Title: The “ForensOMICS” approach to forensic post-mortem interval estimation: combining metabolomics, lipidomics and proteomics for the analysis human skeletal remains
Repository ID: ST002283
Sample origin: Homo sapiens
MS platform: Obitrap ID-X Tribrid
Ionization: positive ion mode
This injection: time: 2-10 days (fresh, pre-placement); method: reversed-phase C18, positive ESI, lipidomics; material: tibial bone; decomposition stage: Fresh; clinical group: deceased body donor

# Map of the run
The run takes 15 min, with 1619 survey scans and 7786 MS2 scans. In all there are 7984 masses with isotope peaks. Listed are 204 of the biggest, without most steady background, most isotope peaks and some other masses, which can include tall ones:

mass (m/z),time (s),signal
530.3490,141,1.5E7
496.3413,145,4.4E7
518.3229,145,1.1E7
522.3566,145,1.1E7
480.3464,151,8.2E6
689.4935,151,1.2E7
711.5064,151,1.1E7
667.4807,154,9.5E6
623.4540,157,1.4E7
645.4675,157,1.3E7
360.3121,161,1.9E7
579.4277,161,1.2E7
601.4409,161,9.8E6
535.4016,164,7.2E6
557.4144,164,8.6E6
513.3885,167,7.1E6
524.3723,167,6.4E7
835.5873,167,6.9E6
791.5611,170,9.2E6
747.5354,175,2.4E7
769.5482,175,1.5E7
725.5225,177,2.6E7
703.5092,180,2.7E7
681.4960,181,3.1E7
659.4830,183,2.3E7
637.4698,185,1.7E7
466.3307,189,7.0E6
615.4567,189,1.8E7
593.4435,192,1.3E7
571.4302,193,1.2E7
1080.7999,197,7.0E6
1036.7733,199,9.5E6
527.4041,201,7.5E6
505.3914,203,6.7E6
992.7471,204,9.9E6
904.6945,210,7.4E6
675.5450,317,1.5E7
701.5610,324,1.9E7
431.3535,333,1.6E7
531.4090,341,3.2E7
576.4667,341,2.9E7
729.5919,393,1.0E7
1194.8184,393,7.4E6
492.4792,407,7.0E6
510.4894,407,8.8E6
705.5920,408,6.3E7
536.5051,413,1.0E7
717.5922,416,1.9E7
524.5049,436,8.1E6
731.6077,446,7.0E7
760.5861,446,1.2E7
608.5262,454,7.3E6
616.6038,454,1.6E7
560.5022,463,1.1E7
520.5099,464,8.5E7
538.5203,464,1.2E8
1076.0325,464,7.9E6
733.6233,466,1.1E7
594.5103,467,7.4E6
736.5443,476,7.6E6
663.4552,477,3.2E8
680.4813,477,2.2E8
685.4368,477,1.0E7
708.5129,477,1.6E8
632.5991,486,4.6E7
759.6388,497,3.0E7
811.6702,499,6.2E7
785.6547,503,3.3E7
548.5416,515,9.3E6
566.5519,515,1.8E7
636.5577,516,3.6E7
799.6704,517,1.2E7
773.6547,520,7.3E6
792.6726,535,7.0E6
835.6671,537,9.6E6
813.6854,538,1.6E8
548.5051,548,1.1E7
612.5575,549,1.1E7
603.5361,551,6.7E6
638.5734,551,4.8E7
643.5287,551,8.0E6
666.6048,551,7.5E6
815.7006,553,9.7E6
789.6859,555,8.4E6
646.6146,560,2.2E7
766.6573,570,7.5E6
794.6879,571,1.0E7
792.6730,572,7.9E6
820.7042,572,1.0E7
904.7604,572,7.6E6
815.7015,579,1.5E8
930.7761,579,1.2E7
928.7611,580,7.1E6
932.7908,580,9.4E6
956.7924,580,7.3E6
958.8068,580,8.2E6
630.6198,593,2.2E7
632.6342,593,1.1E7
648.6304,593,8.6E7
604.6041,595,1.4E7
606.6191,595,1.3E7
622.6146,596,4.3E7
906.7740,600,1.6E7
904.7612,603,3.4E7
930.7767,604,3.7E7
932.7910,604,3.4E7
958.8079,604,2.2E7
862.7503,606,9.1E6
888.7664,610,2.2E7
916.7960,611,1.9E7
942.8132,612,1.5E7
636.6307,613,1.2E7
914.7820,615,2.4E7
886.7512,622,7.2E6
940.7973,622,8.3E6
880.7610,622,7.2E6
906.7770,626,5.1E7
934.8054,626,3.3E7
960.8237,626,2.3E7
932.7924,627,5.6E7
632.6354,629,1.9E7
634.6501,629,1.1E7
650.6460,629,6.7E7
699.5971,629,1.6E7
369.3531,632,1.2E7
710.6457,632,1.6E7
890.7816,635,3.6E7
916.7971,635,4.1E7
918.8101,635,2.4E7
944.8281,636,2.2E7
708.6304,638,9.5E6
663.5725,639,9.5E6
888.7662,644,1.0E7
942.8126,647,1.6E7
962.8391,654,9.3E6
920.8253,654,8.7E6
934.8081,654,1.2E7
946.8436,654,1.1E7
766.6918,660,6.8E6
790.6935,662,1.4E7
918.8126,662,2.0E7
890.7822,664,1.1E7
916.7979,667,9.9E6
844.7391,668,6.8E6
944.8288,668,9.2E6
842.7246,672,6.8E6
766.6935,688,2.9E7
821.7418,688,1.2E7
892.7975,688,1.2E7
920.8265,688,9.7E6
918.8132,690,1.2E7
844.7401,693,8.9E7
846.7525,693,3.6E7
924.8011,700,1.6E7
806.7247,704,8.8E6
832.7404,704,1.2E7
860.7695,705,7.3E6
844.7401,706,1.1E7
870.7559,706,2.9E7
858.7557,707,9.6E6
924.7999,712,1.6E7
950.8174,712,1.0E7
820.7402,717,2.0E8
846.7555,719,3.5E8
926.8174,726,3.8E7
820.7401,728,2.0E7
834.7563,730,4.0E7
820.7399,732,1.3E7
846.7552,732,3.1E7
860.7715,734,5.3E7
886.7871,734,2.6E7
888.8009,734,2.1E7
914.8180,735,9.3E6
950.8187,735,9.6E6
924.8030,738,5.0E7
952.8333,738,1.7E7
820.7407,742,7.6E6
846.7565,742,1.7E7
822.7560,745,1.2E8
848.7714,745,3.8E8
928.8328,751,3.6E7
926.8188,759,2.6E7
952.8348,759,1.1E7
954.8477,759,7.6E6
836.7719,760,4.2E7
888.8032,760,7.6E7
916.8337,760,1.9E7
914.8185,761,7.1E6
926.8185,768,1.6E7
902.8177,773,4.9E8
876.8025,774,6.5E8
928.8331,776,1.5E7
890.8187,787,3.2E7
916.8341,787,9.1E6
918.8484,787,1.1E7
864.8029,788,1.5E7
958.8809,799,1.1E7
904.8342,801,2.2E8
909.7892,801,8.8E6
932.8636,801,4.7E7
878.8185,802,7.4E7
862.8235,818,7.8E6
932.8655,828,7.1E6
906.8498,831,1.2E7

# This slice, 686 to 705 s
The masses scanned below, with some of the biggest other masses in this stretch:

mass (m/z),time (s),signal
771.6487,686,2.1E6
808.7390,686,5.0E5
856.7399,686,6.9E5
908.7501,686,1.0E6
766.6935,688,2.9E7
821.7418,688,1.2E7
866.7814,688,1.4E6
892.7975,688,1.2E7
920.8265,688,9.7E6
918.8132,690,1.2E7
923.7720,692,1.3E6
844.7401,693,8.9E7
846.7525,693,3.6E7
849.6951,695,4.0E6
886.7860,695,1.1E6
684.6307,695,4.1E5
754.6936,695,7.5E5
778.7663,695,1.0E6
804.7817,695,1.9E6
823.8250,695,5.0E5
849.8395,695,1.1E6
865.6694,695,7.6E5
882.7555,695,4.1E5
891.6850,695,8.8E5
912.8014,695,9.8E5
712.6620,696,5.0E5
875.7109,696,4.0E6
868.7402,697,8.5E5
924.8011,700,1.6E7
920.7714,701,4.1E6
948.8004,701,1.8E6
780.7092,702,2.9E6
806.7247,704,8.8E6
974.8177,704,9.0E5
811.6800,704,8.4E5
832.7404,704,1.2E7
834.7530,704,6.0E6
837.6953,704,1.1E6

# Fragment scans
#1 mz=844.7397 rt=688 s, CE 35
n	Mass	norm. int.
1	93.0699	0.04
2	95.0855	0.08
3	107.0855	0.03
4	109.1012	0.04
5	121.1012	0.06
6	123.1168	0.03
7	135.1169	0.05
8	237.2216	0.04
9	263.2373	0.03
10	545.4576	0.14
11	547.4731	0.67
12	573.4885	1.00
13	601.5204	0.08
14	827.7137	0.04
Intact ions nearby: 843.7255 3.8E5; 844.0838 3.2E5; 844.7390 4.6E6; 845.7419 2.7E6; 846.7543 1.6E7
Peaks explained: 601.5204 C39H69O4+, 573.4885 C37H65O4+, 547.4731 C35H63O4+, 545.4576 C35H61O4+. Level 3: TG 50:4 | C53H94O6 | [M+NH4]+.

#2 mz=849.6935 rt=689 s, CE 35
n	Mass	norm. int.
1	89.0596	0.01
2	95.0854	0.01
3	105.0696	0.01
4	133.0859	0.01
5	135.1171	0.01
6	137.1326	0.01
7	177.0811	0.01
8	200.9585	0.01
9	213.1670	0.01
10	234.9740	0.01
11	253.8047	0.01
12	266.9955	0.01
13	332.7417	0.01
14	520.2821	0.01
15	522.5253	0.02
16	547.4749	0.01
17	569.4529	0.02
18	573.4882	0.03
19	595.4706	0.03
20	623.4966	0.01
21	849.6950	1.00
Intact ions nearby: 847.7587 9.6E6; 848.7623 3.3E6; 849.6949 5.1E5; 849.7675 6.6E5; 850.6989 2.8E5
Comes out with scan 1, and the two masses fit one molecule, C53H94O6, as [M+NH4]+ there and [M+Na]+ here. The ion is then C53H94NaO6+.

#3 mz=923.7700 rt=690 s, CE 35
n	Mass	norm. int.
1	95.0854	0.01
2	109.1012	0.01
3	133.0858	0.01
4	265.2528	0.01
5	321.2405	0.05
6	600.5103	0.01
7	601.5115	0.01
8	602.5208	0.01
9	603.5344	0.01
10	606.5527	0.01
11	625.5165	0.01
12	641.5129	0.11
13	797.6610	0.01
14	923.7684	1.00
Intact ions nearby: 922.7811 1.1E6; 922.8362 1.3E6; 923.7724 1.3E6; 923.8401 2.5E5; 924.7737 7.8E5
Best ion formula, uncertain: C57H104NaO7+.

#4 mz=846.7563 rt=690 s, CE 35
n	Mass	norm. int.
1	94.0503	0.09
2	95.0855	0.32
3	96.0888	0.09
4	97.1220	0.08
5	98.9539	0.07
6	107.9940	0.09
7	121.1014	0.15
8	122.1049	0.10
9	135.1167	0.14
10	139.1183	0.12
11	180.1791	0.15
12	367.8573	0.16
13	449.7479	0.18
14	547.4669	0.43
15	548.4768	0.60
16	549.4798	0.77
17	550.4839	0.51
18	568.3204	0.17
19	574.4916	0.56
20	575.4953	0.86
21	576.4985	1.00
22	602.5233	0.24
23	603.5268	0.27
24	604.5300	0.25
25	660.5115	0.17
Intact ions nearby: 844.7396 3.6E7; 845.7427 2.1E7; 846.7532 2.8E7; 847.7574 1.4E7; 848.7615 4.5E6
Ion formula C53H100NO6+; adduct and structure open.

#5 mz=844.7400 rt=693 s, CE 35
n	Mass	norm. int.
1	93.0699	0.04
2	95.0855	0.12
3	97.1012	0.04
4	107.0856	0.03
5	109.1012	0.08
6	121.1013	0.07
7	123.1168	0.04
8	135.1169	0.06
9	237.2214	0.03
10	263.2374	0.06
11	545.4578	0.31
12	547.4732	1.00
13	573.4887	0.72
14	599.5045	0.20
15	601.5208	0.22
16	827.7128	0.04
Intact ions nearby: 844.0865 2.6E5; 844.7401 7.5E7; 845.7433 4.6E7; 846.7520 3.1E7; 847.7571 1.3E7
Level 3: TG 50:4 | C53H94O6 | [M+NH4]+.

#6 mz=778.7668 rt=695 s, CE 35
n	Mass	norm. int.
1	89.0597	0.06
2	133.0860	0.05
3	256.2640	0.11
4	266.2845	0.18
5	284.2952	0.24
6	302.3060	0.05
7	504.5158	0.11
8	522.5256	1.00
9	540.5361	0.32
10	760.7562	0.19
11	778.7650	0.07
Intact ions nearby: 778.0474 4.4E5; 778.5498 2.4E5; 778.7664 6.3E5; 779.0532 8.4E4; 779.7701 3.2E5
Neutral losses: H2O to 760.7562. Assigned ions: 540.5361 C34H70NO3+, 522.5256 C34H68NO2+. Likely formula C50H99NO4 ([M+H]+, ion C50H100NO4+). (p = 0.82).
Structure candidates for C50H99NO4 [M+H]+, most likely first: CCCCCCCCCCCCCCCC(=O)NC(COC(=O)CCCCCCCCCCCCCCC)C(O)CCCCCCCCCCCCCCC (in silico), p=20%; not listed, p=80%

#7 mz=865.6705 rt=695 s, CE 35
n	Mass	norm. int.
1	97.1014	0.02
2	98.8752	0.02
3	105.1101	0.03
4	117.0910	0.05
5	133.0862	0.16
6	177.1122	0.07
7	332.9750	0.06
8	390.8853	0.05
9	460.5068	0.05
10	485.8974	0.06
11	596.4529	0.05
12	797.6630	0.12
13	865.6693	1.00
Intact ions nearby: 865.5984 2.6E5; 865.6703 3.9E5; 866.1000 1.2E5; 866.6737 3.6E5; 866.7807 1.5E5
By mass alone: 117.0910 C6H13O2+, 97.1014 C7H13+.

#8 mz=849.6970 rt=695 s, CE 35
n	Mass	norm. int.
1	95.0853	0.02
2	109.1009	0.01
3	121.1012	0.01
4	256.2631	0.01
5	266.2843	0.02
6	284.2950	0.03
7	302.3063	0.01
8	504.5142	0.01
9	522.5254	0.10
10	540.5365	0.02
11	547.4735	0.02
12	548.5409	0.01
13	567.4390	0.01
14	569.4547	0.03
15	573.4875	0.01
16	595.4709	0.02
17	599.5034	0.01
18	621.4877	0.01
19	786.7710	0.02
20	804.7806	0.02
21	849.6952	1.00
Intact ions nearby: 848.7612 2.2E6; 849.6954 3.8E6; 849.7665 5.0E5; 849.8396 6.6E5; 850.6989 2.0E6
Elutes with scan 1, and together they fit one molecule, C53H94O6, as [M+NH4]+ there and [M+Na]+ here. The ion is then C53H94NaO6+.

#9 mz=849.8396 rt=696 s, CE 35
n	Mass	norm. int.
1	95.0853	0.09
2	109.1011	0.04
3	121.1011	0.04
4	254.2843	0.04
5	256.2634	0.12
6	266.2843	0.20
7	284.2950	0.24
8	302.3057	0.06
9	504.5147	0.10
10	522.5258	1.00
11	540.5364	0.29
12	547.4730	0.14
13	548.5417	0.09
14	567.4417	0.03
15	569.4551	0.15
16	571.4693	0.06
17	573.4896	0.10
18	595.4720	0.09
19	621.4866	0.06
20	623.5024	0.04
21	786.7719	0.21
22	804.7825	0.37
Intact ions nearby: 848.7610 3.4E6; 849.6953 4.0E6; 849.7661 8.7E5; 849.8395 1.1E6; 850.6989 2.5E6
Neutral losses: C2H7N to 804.7825. By mass alone: 95.0853 C7H11+. The spectrum may be mixed.

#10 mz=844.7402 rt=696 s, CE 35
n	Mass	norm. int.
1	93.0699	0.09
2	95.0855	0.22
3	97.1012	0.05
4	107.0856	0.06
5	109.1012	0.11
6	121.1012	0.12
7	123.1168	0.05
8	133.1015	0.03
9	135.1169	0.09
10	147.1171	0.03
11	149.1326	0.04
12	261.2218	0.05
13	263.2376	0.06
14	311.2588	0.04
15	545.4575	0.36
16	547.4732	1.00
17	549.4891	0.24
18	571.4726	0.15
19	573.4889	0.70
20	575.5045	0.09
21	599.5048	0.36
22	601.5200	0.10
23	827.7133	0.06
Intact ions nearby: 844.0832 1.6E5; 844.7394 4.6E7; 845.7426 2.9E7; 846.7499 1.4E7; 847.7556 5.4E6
Lipid: TG 50:4 (C53H94O6, [M+NH4]+).

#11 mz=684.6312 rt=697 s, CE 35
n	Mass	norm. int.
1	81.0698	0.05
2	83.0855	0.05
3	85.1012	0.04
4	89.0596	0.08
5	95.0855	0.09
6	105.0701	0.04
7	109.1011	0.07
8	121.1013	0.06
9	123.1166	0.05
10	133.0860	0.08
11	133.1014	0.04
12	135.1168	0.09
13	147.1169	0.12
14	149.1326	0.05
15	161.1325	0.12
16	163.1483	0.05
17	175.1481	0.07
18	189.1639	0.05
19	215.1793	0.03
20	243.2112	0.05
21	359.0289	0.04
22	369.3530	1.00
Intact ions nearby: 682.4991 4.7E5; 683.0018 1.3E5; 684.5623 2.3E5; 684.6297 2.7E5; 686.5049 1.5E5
Fragments: 369.3530 C27H45+, 161.1325 C12H17+, 147.1169 C11H15+, 135.1168 C10H15+, 109.1011 C8H13+, 95.0855 C7H11+. Probably CE 18:1;O, C45H78O3, as [M+NH4]+. (p = 0.86)

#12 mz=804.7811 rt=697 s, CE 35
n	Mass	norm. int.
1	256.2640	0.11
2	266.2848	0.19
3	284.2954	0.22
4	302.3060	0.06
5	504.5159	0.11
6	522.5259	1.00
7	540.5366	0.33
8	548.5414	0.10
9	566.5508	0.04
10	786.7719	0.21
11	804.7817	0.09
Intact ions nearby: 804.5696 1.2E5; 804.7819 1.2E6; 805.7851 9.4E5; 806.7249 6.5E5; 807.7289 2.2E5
Likely formula C52H101NO4 ([M+H]+, ion C52H102NO4+). (p = 0.71)

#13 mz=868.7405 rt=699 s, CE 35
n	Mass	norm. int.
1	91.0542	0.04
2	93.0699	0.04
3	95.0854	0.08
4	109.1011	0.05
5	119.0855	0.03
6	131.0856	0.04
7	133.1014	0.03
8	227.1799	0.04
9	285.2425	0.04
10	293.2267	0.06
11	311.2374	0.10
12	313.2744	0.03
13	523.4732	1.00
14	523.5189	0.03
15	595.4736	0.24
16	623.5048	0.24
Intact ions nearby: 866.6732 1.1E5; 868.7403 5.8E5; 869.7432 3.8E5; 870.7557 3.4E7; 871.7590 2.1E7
Peaks explained: 623.5048 C41H67O4+, 523.4732 C33H63O4+. Likely formula C55H94O6 ([M+NH4]+, ion C55H98NO6+). (p = 0.97)

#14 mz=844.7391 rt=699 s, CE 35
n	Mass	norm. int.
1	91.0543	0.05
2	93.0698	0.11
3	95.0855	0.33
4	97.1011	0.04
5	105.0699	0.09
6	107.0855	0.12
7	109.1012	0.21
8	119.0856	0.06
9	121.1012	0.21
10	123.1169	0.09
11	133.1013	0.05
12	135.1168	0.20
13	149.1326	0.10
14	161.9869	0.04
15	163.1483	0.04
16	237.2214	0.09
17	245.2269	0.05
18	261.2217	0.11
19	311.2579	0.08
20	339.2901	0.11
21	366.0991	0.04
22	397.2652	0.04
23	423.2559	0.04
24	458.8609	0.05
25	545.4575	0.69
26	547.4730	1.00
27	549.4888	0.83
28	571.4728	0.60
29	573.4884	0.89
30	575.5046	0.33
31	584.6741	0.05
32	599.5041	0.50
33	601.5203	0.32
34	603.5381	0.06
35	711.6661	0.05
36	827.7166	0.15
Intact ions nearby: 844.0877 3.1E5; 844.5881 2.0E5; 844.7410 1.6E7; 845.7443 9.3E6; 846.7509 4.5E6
Lipid: TG 50:4 (C53H94O6, [M+NH4]+).

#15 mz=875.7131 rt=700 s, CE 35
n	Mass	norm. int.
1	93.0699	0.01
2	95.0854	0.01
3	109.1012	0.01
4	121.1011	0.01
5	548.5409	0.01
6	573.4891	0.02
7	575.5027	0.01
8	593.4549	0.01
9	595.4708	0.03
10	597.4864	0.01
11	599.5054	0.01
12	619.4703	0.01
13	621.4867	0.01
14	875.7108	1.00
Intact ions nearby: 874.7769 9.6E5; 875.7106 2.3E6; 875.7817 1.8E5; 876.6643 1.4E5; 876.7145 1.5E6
Best ion formula, uncertain: C55H96NaO6+.

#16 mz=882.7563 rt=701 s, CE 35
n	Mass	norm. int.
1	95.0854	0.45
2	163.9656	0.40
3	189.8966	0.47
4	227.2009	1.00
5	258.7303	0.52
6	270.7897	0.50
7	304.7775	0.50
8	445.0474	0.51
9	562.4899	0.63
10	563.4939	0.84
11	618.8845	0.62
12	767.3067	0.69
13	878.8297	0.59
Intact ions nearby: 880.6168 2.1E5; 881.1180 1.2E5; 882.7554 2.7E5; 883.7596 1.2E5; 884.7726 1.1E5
Best ion formula, uncertain: C56H100NO6+.

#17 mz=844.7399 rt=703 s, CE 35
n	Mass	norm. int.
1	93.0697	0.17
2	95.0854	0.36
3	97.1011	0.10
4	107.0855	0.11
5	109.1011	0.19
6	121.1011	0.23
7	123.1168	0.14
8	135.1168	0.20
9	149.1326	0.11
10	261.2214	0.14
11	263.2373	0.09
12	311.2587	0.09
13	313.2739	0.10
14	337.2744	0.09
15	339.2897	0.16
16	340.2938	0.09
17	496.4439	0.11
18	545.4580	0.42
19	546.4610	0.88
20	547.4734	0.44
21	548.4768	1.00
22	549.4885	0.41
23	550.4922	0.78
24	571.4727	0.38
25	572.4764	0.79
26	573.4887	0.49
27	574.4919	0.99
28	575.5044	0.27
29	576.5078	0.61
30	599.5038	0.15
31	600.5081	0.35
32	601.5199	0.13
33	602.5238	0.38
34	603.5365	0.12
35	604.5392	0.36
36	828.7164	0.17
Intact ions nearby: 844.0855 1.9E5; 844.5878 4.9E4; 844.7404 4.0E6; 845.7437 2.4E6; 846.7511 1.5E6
Fragment formulas: 573.4887 C37H65O4+, 549.4885 C35H65O4+, 547.4734 C35H63O4+, 545.4580 C35H61O4+. triacylglycerol; TG 50:4; C53H94O6; [M+NH4]+.

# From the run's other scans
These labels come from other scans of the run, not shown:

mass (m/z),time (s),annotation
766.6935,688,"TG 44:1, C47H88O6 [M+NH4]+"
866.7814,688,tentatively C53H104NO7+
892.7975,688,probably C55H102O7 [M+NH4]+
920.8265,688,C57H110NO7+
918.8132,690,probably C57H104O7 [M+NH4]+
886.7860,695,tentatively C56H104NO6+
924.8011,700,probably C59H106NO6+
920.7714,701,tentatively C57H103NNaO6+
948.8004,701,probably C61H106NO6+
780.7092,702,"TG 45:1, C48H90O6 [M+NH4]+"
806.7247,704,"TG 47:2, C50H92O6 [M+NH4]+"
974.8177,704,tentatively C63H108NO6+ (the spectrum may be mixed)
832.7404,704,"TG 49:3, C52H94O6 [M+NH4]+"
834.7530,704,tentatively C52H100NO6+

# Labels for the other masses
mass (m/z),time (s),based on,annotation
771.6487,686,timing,probably [M+Na]+ of the molecule that gives 766.6935 (TG 44:1)
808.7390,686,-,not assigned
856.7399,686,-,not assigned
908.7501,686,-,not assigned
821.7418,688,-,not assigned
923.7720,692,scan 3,tentatively C57H104NaO7+
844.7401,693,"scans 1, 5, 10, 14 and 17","TG 50:4, C53H94O6 [M+NH4]+"
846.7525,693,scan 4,probably C53H100NO6+
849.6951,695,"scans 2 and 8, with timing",probably [M+Na]+ of the molecule that gives 844.7401 (TG 50:4)
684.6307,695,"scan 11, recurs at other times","likely CE 18:1;O, C45H78O3 [M+NH4]+ (perhaps background, or a peak's tail)"
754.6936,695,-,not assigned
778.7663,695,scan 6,probably C50H99NO4 [M+H]+
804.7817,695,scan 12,probably C52H101NO4 [M+H]+
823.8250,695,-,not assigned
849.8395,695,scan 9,not assigned
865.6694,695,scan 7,not assigned
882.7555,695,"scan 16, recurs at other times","tentatively C56H100NO6+ (perhaps background, or a peak's tail)"
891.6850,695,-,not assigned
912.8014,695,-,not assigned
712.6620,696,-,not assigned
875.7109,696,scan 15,tentatively C55H96NaO6+
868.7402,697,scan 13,probably C55H94O6 [M+NH4]+
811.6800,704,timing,probably [M+Na]+ of the molecule that gives 806.7247 (TG 47:2)
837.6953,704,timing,probably [M+Na]+ of the molecule that gives 832.7404 (TG 49:3)

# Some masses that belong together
- At 688 s, 2 masses probably come from one molecule, TG 44:1 (C47H88O6): 766.6935 [M+NH4]+ and 771.6487 [M+Na]+.
- At 693 s, 2 masses probably come from one molecule, TG 50:4 (C53H94O6): 844.7401 [M+NH4]+ and 849.6951 [M+Na]+.
- At 704 s, 2 masses probably come from one molecule, TG 47:2 (C50H92O6): 806.7247 [M+NH4]+ and 811.6800 [M+Na]+.
- At 704 s, 2 masses probably come from one molecule, TG 49:3 (C52H94O6): 832.7404 [M+NH4]+ and 837.6953 [M+Na]+.